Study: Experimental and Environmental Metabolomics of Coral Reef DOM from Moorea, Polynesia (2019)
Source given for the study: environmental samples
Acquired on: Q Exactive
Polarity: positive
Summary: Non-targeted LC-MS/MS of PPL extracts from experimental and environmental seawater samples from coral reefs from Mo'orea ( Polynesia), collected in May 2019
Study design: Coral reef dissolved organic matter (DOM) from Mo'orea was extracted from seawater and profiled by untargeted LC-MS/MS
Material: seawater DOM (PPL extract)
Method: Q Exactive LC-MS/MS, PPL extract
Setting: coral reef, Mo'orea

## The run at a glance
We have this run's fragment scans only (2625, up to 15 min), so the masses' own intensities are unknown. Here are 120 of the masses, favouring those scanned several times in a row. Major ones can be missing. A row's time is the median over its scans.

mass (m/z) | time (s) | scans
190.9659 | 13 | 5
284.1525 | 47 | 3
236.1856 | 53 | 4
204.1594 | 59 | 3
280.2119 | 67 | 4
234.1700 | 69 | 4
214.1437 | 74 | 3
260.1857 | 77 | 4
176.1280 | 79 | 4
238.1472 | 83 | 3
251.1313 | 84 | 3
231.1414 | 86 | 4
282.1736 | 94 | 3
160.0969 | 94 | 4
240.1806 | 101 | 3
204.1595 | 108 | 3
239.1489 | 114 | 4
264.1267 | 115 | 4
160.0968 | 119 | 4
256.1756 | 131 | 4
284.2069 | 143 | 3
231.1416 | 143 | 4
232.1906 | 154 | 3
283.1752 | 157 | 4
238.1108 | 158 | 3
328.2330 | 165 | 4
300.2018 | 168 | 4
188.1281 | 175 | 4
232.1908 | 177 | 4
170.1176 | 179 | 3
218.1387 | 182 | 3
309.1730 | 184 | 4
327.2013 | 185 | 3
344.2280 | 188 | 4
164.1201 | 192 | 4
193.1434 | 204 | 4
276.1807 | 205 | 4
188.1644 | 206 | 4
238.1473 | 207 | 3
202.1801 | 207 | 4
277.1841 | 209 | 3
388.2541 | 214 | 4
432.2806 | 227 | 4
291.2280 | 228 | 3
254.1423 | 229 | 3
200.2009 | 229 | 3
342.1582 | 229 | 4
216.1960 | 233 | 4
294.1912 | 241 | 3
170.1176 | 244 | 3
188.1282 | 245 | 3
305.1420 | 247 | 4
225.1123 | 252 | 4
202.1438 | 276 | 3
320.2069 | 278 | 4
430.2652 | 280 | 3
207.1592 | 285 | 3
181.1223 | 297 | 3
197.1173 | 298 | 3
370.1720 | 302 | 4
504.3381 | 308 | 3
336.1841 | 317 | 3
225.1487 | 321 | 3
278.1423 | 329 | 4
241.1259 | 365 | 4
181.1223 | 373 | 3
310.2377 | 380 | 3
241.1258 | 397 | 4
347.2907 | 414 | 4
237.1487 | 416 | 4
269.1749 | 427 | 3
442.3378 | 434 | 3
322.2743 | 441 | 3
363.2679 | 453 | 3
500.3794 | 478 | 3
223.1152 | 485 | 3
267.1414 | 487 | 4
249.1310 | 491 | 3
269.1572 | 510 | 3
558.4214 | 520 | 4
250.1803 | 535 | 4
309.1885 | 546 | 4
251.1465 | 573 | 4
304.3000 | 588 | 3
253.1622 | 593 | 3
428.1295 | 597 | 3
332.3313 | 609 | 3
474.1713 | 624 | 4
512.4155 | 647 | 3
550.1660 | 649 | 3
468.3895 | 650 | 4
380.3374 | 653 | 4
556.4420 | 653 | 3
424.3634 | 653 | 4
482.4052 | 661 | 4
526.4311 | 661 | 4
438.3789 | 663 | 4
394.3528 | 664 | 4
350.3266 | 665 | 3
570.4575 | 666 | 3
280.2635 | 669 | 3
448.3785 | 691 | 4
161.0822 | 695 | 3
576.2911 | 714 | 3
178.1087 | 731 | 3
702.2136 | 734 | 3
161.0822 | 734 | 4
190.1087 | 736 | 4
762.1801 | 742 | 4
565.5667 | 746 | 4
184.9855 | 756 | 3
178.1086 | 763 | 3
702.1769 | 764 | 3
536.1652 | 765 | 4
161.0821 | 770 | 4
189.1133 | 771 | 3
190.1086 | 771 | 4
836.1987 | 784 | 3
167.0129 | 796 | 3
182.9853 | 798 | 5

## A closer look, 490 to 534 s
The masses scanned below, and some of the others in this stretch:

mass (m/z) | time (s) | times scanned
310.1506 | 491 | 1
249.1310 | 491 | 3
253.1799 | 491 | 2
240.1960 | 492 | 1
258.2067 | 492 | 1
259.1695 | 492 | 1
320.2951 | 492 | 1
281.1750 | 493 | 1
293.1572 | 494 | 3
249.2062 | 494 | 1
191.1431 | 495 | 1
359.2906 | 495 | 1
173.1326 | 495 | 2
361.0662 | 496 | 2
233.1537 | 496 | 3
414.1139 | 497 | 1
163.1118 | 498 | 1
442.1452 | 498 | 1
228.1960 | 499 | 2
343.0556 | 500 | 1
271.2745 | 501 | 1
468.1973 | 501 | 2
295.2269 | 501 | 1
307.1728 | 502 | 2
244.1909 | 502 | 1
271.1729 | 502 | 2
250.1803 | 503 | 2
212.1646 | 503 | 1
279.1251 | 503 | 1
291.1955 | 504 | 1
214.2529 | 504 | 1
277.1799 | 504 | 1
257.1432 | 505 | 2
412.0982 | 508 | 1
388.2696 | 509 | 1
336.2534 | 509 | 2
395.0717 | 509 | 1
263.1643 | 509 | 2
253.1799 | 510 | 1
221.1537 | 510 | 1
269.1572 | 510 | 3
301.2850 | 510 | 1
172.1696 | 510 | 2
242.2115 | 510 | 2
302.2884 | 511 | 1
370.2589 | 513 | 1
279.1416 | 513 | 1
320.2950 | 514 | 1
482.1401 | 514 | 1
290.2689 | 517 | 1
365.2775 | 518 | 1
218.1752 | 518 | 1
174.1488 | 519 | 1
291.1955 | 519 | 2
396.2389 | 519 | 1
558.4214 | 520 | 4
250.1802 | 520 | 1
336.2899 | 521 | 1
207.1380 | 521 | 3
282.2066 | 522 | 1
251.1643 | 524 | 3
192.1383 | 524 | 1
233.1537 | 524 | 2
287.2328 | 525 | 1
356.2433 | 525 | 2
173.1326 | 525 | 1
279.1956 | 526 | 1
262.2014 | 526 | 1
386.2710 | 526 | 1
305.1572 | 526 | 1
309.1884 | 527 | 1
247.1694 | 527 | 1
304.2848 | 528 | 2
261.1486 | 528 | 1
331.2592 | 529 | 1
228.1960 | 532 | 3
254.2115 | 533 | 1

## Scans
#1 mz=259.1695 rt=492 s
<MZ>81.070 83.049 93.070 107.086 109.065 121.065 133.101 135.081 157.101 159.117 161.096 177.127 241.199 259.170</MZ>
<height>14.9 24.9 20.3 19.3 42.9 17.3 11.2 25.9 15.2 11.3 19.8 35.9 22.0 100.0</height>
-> The ion is C17H23O2+.
Peaks:
  81.070 C6H9+
  83.049 C5H7O+
  93.070 C7H9+
  107.086 C8H11+
  109.065 C7H9O+
  121.065 C8H9O+
  133.101 C10H13+
  135.081 C9H11O+
  157.101 C12H13+
  159.117 C12H15+
  161.096 C11H13O+
  177.127 C12H17O+
  259.170 C17H23O2+ precursor

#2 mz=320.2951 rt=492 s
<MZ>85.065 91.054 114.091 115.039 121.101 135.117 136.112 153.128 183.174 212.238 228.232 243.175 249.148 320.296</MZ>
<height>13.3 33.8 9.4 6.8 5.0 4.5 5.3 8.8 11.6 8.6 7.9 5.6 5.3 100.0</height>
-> Likely formula C21H38NO ([M]+, ion C21H38NO+).
Peaks:
  85.065 C5H9O+
  91.054 C7H7+
  114.091 C6H12NO+
  121.101 C9H13+
  135.117 C10H15+
  136.112 C9H14N+
  153.128 C10H17O+
  183.174 C12H23O+
  212.238 C14H30N+
  228.232 C14H30NO+
  320.296 C21H38NO+ precursor
Possible structures for C21H38NO [M]+ (probability):
  0.14 benzyl-(2-hydroxydodecyl)-dimethylazanium, CCCCCCCCCCC(O)C[N+](C)(C)Cc1ccccc1
  0.86 other

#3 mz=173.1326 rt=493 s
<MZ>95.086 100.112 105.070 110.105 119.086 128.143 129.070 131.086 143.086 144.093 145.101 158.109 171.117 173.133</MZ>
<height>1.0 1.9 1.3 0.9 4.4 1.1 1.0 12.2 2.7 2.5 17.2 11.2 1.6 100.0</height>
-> The ion is C13H17+.
Peaks:
  95.086 C7H11+
  105.070 C8H9+
  119.086 C9H11+
  129.070 C10H9+
  131.086 C10H11+
  143.086 C11H11+
  144.093 C11H12+•
  145.101 C11H13+
  158.109 C12H14+•
  173.133 C13H17+ precursor

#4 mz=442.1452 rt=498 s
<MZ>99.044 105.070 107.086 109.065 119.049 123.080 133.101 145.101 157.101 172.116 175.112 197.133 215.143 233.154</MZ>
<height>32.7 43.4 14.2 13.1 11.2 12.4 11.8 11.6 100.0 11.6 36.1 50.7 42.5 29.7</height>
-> Tentative formulas, best first: C27H21FNO4+, score 0.15; C21H29ClNO5S+, score 0.08. Small ions: 157.101 C12H13+, 145.101 C11H13+, 133.101 C10H13+, 123.080 C8H11O+, 109.065 C7H9O+, 107.086 C8H11+, 105.070 C8H9+, 99.044 C5H7O2+.

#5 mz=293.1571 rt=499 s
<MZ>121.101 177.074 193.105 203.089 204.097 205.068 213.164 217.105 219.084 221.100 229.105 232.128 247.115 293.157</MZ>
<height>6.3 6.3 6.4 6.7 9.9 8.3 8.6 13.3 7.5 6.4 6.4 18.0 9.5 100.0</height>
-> Tentative formulas, best first: C17H25O2S+, score 0.85. Under C17H25O2S+: peaks explained: 247.115 C15H19OS+, 229.105 C15H17S+, 221.100 C13H17OS+, 219.084 C13H15OS+, 217.105 C14H17S+, 213.164 C16H21+, 205.068 C12H13OS+, 203.089 C13H15S+, 193.105 C12H17S+, 177.074 C11H13S+, 121.101 C9H13+. Precursor loses C2H6O to 247.115.

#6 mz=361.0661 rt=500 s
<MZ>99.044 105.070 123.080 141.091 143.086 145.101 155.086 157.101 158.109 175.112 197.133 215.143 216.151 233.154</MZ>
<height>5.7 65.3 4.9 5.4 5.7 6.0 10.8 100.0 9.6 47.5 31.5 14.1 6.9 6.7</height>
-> Tentative formulas, best first: C16H18BrN4O+, score 0.37; C19H18ClO3S+, score 0.08. Small ions: 157.101 C12H13+, 155.086 C12H11+, 145.101 C11H13+, 143.086 C11H11+, 141.091 C8H13O2+, 105.070 C8H9+, 99.044 C5H7O2+.

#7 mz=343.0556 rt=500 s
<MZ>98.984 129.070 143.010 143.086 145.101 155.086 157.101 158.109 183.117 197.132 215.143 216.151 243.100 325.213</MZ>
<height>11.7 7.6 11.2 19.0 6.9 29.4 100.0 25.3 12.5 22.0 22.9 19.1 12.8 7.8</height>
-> Tentative formulas, best first: C12H17NaO8P+, score 0.15. Small ions: 129.070 C10H9+.

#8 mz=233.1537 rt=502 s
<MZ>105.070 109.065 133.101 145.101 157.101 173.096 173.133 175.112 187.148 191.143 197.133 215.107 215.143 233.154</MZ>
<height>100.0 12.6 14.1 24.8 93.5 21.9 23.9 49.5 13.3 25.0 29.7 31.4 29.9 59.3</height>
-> The ion is C15H21O2+.
Peaks:
  105.070 C8H9+
  109.065 C7H9O+
  133.101 C10H13+
  145.101 C11H13+
  157.101 C12H13+
  173.096 C12H13O+
  173.133 C13H17+
  175.112 C12H15O+
  187.148 C14H19+
  191.143 C13H19O+
  197.133 C15H17+
  215.143 C15H19O+
  233.154 C15H21O2+ precursor

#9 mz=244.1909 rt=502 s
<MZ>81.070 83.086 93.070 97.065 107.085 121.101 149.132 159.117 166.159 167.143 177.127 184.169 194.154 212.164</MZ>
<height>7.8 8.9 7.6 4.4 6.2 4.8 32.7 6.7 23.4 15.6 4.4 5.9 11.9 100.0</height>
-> Likely formula C13H25NO3 ([M+H]+, ion C13H26NO3+). Class: Fatty Acyls.
Peaks:
  81.070 C6H9+
  83.086 C6H11+
  93.070 C7H9+
  97.065 C6H9O+
  107.085 C8H11+
  121.101 C9H13+
  149.132 C11H17+
  159.117 C12H15+
  166.159 C11H20N+
  167.143 C11H19O+
  177.127 C12H17O+
  184.169 C11H22NO+
  194.154 C12H20NO+
  212.164 C12H22NO2+

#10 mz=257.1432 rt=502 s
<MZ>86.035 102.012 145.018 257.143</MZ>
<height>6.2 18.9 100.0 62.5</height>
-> Likely formula C11H20N4OS ([M+H]+, ion C11H21N4OS+).

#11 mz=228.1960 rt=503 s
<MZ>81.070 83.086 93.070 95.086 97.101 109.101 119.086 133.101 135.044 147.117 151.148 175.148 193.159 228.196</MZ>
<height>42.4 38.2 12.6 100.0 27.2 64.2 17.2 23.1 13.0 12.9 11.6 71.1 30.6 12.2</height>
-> The ion is C13H26NO2+. Class: Fatty Acyls.
Peaks:
  81.070 C6H9+
  83.086 C6H11+
  93.070 C7H9+
  95.086 C7H11+
  97.101 C7H13+
  109.101 C8H13+
  119.086 C9H11+
  133.101 C10H13+
  147.117 C11H15+
  151.148 C11H19+
  175.148 C13H19+
  193.159 C13H21O+
  228.196 C13H26NO2+ precursor

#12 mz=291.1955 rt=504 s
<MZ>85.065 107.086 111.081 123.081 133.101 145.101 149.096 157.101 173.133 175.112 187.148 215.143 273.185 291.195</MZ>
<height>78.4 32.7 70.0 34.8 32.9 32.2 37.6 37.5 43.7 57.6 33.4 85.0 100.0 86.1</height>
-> The ion is C18H27O3+.
Peaks:
  85.065 C5H9O+
  107.086 C8H11+
  111.081 C7H11O+
  123.081 C8H11O+
  133.101 C10H13+
  145.101 C11H13+
  149.096 C10H13O+
  157.101 C12H13+
  173.133 C13H17+
  175.112 C12H15O+
  187.148 C14H19+
  215.143 C15H19O+
  273.185 C18H25O2+
  291.195 C18H27O3+ precursor

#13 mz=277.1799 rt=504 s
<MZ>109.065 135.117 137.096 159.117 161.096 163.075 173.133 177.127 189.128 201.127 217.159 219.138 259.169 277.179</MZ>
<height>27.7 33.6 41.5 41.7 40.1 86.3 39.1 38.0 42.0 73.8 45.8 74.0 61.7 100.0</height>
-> The ion is C17H25O3+.
Peaks:
  109.065 C7H9O+
  135.117 C10H15+
  137.096 C9H13O+
  159.117 C12H15+
  161.096 C11H13O+
  163.075 C10H11O2+
  173.133 C13H17+
  177.127 C12H17O+
  189.128 C13H17O+
  201.127 C14H17O+
  217.159 C15H21O+
  219.138 C14H19O2+
  259.169 C17H23O2+
  277.179 C17H25O3+ precursor

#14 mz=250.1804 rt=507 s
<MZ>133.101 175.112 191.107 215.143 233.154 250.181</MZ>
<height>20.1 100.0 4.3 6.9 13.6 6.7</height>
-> The ion is C15H24NO2+. Class: Benzene and substituted derivatives.
Peaks:
  133.101 C10H13+
  175.112 C12H15O+
  191.107 C12H15O2+
  215.143 C15H19O+
  233.154 C15H21O2+
  250.181 C15H24NO2+ precursor

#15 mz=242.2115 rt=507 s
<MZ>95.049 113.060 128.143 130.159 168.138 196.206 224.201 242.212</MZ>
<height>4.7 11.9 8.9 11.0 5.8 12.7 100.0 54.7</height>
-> Likely formula C14H27NO2 ([M+H]+, ion C14H28NO2+).
Peaks:
  95.049 C6H7O+
  113.060 C6H9O2+
  128.143 C8H18N+
  130.159 C8H20N+
  168.138 C10H18NO+
  196.206 C13H26N+
  224.201 C14H26NO+
  242.212 C14H28NO2+ precursor

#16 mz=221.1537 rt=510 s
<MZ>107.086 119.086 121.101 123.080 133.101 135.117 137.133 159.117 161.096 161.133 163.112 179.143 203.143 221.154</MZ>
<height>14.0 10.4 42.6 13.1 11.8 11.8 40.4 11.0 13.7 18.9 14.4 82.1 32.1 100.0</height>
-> The ion is C14H21O2+.
Peaks:
  107.086 C8H11+
  119.086 C9H11+
  121.101 C9H13+
  123.080 C8H11O+
  133.101 C10H13+
  135.117 C10H15+
  137.133 C10H17+
  159.117 C12H15+
  161.096 C11H13O+
  161.133 C12H17+
  163.112 C11H15O+
  179.143 C12H19O+
  203.143 C14H19O+
  221.154 C14H21O2+ precursor

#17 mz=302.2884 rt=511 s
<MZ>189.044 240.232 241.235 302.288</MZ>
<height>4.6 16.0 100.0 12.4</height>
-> The ion is C17H37N2O2+. What was isolated is the M+1 isotope of that ion.

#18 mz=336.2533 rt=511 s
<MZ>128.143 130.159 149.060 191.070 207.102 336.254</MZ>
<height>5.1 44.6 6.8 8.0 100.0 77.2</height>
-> Tentative composition C20H34NO3+.
Peaks:
  128.143 C8H18N+
  130.159 C8H20N+
  149.060 C9H9O2+
  207.102 C12H15O3+
  336.254 C20H34NO3+ precursor

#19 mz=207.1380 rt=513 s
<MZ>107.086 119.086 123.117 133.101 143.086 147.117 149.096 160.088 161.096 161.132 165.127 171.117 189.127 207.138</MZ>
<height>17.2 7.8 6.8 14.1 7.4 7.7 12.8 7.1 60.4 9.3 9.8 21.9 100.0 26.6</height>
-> Likely formula C13H18O2 ([M+H]+, ion C13H19O2+).
Peaks:
  107.086 C8H11+
  119.086 C9H11+
  123.117 C9H15+
  133.101 C10H13+
  143.086 C11H11+
  147.117 C11H15+
  149.096 C10H13O+
  161.096 C11H13O+
  161.132 C12H17+
  165.127 C11H17O+
  171.117 C13H15+
  189.127 C13H17O+
  207.138 C13H19O2+ precursor

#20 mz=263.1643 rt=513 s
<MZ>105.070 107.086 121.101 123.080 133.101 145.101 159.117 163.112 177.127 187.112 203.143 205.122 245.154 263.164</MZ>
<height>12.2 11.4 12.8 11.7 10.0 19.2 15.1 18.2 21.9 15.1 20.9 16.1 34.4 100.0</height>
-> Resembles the [M+H-2H2O]+ spectrum of Dihydroartemisinin (CC1CCC2C(C)C(O)OC3OC4(C)CCC1C32OO4, m/z 249.1485); the precursor differs by +CH2. Ion formula C16H23O3+. Treat the relationship as a lead only.
Peaks:
  105.070 C8H9+
  107.086 C8H11+
  121.101 C9H13+
  123.080 C8H11O+
  133.101 C10H13+
  145.101 C11H13+
  159.117 C12H15+
  163.112 C11H15O+
  177.127 C12H17O+
  187.112 C13H15O+
  203.143 C14H19O+
  205.122 C13H17O2+
  245.154 C16H21O2+
  263.164 C16H23O3+ precursor

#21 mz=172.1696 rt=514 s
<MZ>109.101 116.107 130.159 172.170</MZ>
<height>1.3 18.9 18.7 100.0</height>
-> Likely formula C10H21NO ([M+H]+, ion C10H22NO+).
Peaks:
  109.101 C8H13+
  116.107 C6H14NO+
  130.159 C8H20N+
  172.170 C10H22NO+ precursor
Possible structures for C10H21NO [M+H]+ (probability):
  0.17 N,N-Dibutylacetamide, CCCCN(CCCC)C(C)=O
  0.83 other

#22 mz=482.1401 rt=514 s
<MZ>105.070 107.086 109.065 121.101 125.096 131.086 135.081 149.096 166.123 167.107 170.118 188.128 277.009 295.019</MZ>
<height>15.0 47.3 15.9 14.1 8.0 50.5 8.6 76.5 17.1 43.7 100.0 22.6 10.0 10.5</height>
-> Tentative formulas, best first: C20H24N3O11+, score 0.18. Small ions: 170.118 C9H16NO2+, 167.107 C10H15O2+, 166.123 C10H16NO+, 149.096 C10H13O+, 135.081 C9H11O+, 131.086 C10H11+, 125.096 C8H13O+, 121.101 C9H13+, 109.065 C7H9O+, 107.086 C8H11+, 105.070 C8H9+.

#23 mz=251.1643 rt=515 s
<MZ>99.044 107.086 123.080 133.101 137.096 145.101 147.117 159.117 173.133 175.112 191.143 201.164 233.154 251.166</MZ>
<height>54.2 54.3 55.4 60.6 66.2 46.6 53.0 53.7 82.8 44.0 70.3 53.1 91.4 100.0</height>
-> Likely formula C15H22O3 ([M+H]+, ion C15H23O3+).
Peaks:
  99.044 C5H7O2+
  107.086 C8H11+
  123.080 C8H11O+
  133.101 C10H13+
  137.096 C9H13O+
  145.101 C11H13+
  147.117 C11H15+
  159.117 C12H15+
  173.133 C13H17+
  175.112 C12H15O+
  191.143 C13H19O+
  233.154 C15H21O2+
  251.166 C15H23O3+ precursor

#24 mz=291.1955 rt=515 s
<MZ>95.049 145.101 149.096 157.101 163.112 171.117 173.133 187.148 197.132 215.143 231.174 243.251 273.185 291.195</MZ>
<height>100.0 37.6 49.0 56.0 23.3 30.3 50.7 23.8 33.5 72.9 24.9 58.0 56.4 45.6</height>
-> The ion is C18H27O3+.
Peaks:
  95.049 C6H7O+
  145.101 C11H13+
  149.096 C10H13O+
  157.101 C12H13+
  163.112 C11H15O+
  171.117 C13H15+
  173.133 C13H17+
  187.148 C14H19+
  197.132 C15H17+
  215.143 C15H19O+
  231.174 C16H23O+
  273.185 C18H25O2+
  291.195 C18H27O3+ precursor

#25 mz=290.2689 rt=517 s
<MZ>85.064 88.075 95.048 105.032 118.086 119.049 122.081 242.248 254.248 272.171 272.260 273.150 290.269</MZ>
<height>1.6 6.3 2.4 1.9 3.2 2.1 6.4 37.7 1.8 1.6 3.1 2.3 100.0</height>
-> Likely formula C16H35NO3 ([M+H]+, ion C16H36NO3+). Class: Organonitrogen compounds.
Peaks:
  118.086 C5H12NO2+
  122.081 C4H12NO3+
  242.248 C15H32NO+
  254.248 C16H32NO+
  290.269 C16H36NO3+ precursor
Possible structures for C16H35NO3 [M+H]+ (probability):
  0.46 N,N-bis(2-hydroxyethyl)dodecan-1-amine oxide, CCCCCCCCCCCC[N+]([O-])(CCO)CCO
  0.54 other

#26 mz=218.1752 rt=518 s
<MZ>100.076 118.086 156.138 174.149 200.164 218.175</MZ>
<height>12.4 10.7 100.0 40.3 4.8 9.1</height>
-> The ion is C11H24NO3+.
Peaks:
  100.076 C5H10NO+
  118.086 C5H12NO2+
  156.138 C9H18NO+
  174.149 C9H20NO2+
  200.164 C11H22NO2+
  218.175 C11H24NO3+ precursor

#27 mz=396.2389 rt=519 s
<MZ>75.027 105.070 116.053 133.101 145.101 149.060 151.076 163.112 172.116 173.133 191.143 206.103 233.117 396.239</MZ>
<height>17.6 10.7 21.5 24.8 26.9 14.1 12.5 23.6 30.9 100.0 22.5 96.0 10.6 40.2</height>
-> The ion is C21H34NO6+. A better scan would help confirm this.
Peaks:
  105.070 C8H9+
  133.101 C10H13+
  145.101 C11H13+
  149.060 C9H9O2+
  151.076 C9H11O2+
  163.112 C11H15O+
  173.133 C13H17+
  191.143 C13H19O+
  206.103 C8H16NO5+
  233.117 C14H17O3+
  396.239 C21H34NO6+ precursor

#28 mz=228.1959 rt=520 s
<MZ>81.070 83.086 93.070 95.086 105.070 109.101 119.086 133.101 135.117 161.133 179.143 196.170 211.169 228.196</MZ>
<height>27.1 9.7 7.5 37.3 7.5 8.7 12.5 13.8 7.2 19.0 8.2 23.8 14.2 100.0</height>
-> Likely formula C13H25NO2 ([M+H]+, ion C13H26NO2+).
Peaks:
  81.070 C6H9+
  83.086 C6H11+
  93.070 C7H9+
  95.086 C7H11+
  105.070 C8H9+
  109.101 C8H13+
  119.086 C9H11+
  133.101 C10H13+
  135.117 C10H15+
  161.133 C12H17+
  179.143 C12H19O+
  196.170 C12H22NO+
  211.169 C13H23O2+
  228.196 C13H26NO2+ precursor

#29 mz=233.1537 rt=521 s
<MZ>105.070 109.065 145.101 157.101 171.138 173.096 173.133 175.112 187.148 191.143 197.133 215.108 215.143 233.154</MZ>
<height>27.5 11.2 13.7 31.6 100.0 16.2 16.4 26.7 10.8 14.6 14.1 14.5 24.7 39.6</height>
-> The ion is C15H21O2+.
Peaks:
  105.070 C8H9+
  109.065 C7H9O+
  145.101 C11H13+
  157.101 C12H13+
  173.096 C12H13O+
  173.133 C13H17+
  175.112 C12H15O+
  187.148 C14H19+
  191.143 C13H19O+
  197.133 C15H17+
  215.143 C15H19O+
  233.154 C15H21O2+ precursor

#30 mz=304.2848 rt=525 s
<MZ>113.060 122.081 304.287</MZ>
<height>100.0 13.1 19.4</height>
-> Tentative composition C17H38NO3+.
Peaks:
  113.060 C6H9O2+
  122.081 C4H12NO3+
  304.287 C17H38NO3+ precursor
Possible structures for C17H37NO3 [M+H]+ (probability):
  0.44 N,N-bis(2-hydroxyethyl)tridecan-1-amine oxide, CCCCCCCCCCCCC[N+]([O-])(CCO)CCO
  0.56 other

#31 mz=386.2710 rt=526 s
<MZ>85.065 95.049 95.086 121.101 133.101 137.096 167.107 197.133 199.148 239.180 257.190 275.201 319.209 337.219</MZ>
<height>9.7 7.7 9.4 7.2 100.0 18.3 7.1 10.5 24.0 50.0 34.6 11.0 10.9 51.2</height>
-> Small ions: 167.107 C10H15O2+, 137.096 C9H13O+, 133.101 C10H13+, 121.101 C9H13+, 95.086 C7H11+, 95.049 C6H7O+, 85.065 C5H9O+.

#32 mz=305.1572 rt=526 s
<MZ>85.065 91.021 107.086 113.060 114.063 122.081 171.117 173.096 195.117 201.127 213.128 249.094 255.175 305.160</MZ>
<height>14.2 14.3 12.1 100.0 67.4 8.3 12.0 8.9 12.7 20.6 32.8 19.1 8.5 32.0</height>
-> Precursor loses C4H8 to 249.094. Small ions: 171.117 C13H15+, 122.081 C4H12NO3+, 113.060 C6H9O2+, 107.086 C8H11+, 85.065 C5H9O+.

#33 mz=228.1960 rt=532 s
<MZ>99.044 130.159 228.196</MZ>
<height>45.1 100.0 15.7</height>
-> Likely formula C13H25NO2 ([M+H]+, ion C13H26NO2+).
Peaks:
  99.044 C5H7O2+
  130.159 C8H20N+
  228.196 C13H26NO2+ precursor
Possible structures for C13H25NO2 [M+H]+ (probability):
  0.35 N-octyl-4-oxopentanamide, CCCCCCCCNC(=O)CCC(C)=O
  0.65 other

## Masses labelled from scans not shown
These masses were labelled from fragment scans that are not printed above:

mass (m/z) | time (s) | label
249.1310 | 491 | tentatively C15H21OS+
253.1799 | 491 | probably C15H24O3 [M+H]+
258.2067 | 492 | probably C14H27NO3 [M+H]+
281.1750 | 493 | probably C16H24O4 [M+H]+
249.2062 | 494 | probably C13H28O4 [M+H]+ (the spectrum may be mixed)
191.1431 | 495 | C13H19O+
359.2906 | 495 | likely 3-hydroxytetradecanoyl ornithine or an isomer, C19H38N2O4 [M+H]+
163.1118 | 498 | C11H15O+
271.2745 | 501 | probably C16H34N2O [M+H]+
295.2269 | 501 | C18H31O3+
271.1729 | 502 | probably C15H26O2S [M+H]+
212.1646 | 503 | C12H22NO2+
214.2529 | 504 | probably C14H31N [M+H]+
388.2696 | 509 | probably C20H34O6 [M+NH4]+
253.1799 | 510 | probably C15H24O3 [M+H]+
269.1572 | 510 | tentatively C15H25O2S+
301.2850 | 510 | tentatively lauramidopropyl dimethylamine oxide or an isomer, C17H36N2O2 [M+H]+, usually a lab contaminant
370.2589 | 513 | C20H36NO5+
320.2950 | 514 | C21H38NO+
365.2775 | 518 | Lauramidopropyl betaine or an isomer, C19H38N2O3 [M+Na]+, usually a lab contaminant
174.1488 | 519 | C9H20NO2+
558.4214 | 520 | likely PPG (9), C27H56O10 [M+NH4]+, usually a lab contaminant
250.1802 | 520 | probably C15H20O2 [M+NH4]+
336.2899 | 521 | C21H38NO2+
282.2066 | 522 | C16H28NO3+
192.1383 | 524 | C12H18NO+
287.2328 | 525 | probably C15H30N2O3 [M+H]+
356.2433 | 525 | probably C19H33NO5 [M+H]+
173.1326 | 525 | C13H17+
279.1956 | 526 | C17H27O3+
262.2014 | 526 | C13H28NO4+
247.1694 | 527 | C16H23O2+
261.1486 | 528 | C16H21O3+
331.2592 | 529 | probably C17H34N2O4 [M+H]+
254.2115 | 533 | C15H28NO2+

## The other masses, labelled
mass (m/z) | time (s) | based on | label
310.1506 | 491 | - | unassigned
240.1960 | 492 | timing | probably [M+H-H2O]+ of the molecule that gives 258.2067 (C14H27NO3)
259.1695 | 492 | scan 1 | C17H23O2+
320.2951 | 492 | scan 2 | probably C21H38NO [M]+
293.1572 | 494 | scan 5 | unassigned
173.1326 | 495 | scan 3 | C13H17+
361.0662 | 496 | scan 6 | unassigned
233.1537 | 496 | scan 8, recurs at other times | C15H21O2+ (perhaps background, or a peak's tail)
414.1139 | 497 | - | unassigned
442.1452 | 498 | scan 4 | unassigned
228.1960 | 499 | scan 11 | C13H26NO2+
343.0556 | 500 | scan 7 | unassigned
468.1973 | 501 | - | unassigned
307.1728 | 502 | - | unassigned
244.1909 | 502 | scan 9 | probably C13H25NO3 [M+H]+
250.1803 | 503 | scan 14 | C15H24NO2+
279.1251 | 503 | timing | probably [M+Na]+ of the molecule that gives 257.1432 (C11H20N4OS)
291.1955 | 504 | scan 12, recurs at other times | C18H27O3+ (perhaps background, or a peak's tail)
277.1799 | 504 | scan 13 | C17H25O3+
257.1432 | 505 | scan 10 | probably C11H20N4OS [M+H]+
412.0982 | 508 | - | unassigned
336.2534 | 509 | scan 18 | tentatively C20H34NO3+
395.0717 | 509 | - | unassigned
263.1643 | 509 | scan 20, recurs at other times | C16H23O3+ (perhaps background, or a peak's tail)
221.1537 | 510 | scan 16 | C14H21O2+
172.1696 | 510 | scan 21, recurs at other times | probably C10H21NO [M+H]+ (perhaps background, or a peak's tail)
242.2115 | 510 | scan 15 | probably C14H27NO2 [M+H]+
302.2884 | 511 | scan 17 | perhaps an isotope peak of C17H37N2O2+
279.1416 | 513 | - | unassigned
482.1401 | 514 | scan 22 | unassigned
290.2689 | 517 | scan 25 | probably C16H35NO3 [M+H]+
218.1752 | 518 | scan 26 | C11H24NO3+
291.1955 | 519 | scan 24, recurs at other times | C18H27O3+ (perhaps background, or a peak's tail)
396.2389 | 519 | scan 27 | probably C21H34NO6+
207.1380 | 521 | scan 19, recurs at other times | probably C13H18O2 [M+H]+ (perhaps background, or a peak's tail)
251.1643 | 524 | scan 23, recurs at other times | probably C15H22O3 [M+H]+ (perhaps background, or a peak's tail)
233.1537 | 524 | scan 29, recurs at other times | C15H21O2+ (perhaps background, or a peak's tail)
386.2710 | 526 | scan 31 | unassigned
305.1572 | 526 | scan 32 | unassigned
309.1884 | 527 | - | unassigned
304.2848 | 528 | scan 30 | tentatively C17H38NO3+
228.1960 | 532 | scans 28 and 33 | probably C13H25NO2 [M+H]+

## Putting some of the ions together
- At 492 s, 2 masses probably come from one molecule, C14H27NO3: 258.2067 [M+H]+ and 240.1960 [M+H-H2O]+.
- At 505 s, 2 masses probably come from one molecule, C11H20N4OS: 257.1432 [M+H]+ and 279.1251 [M+Na]+.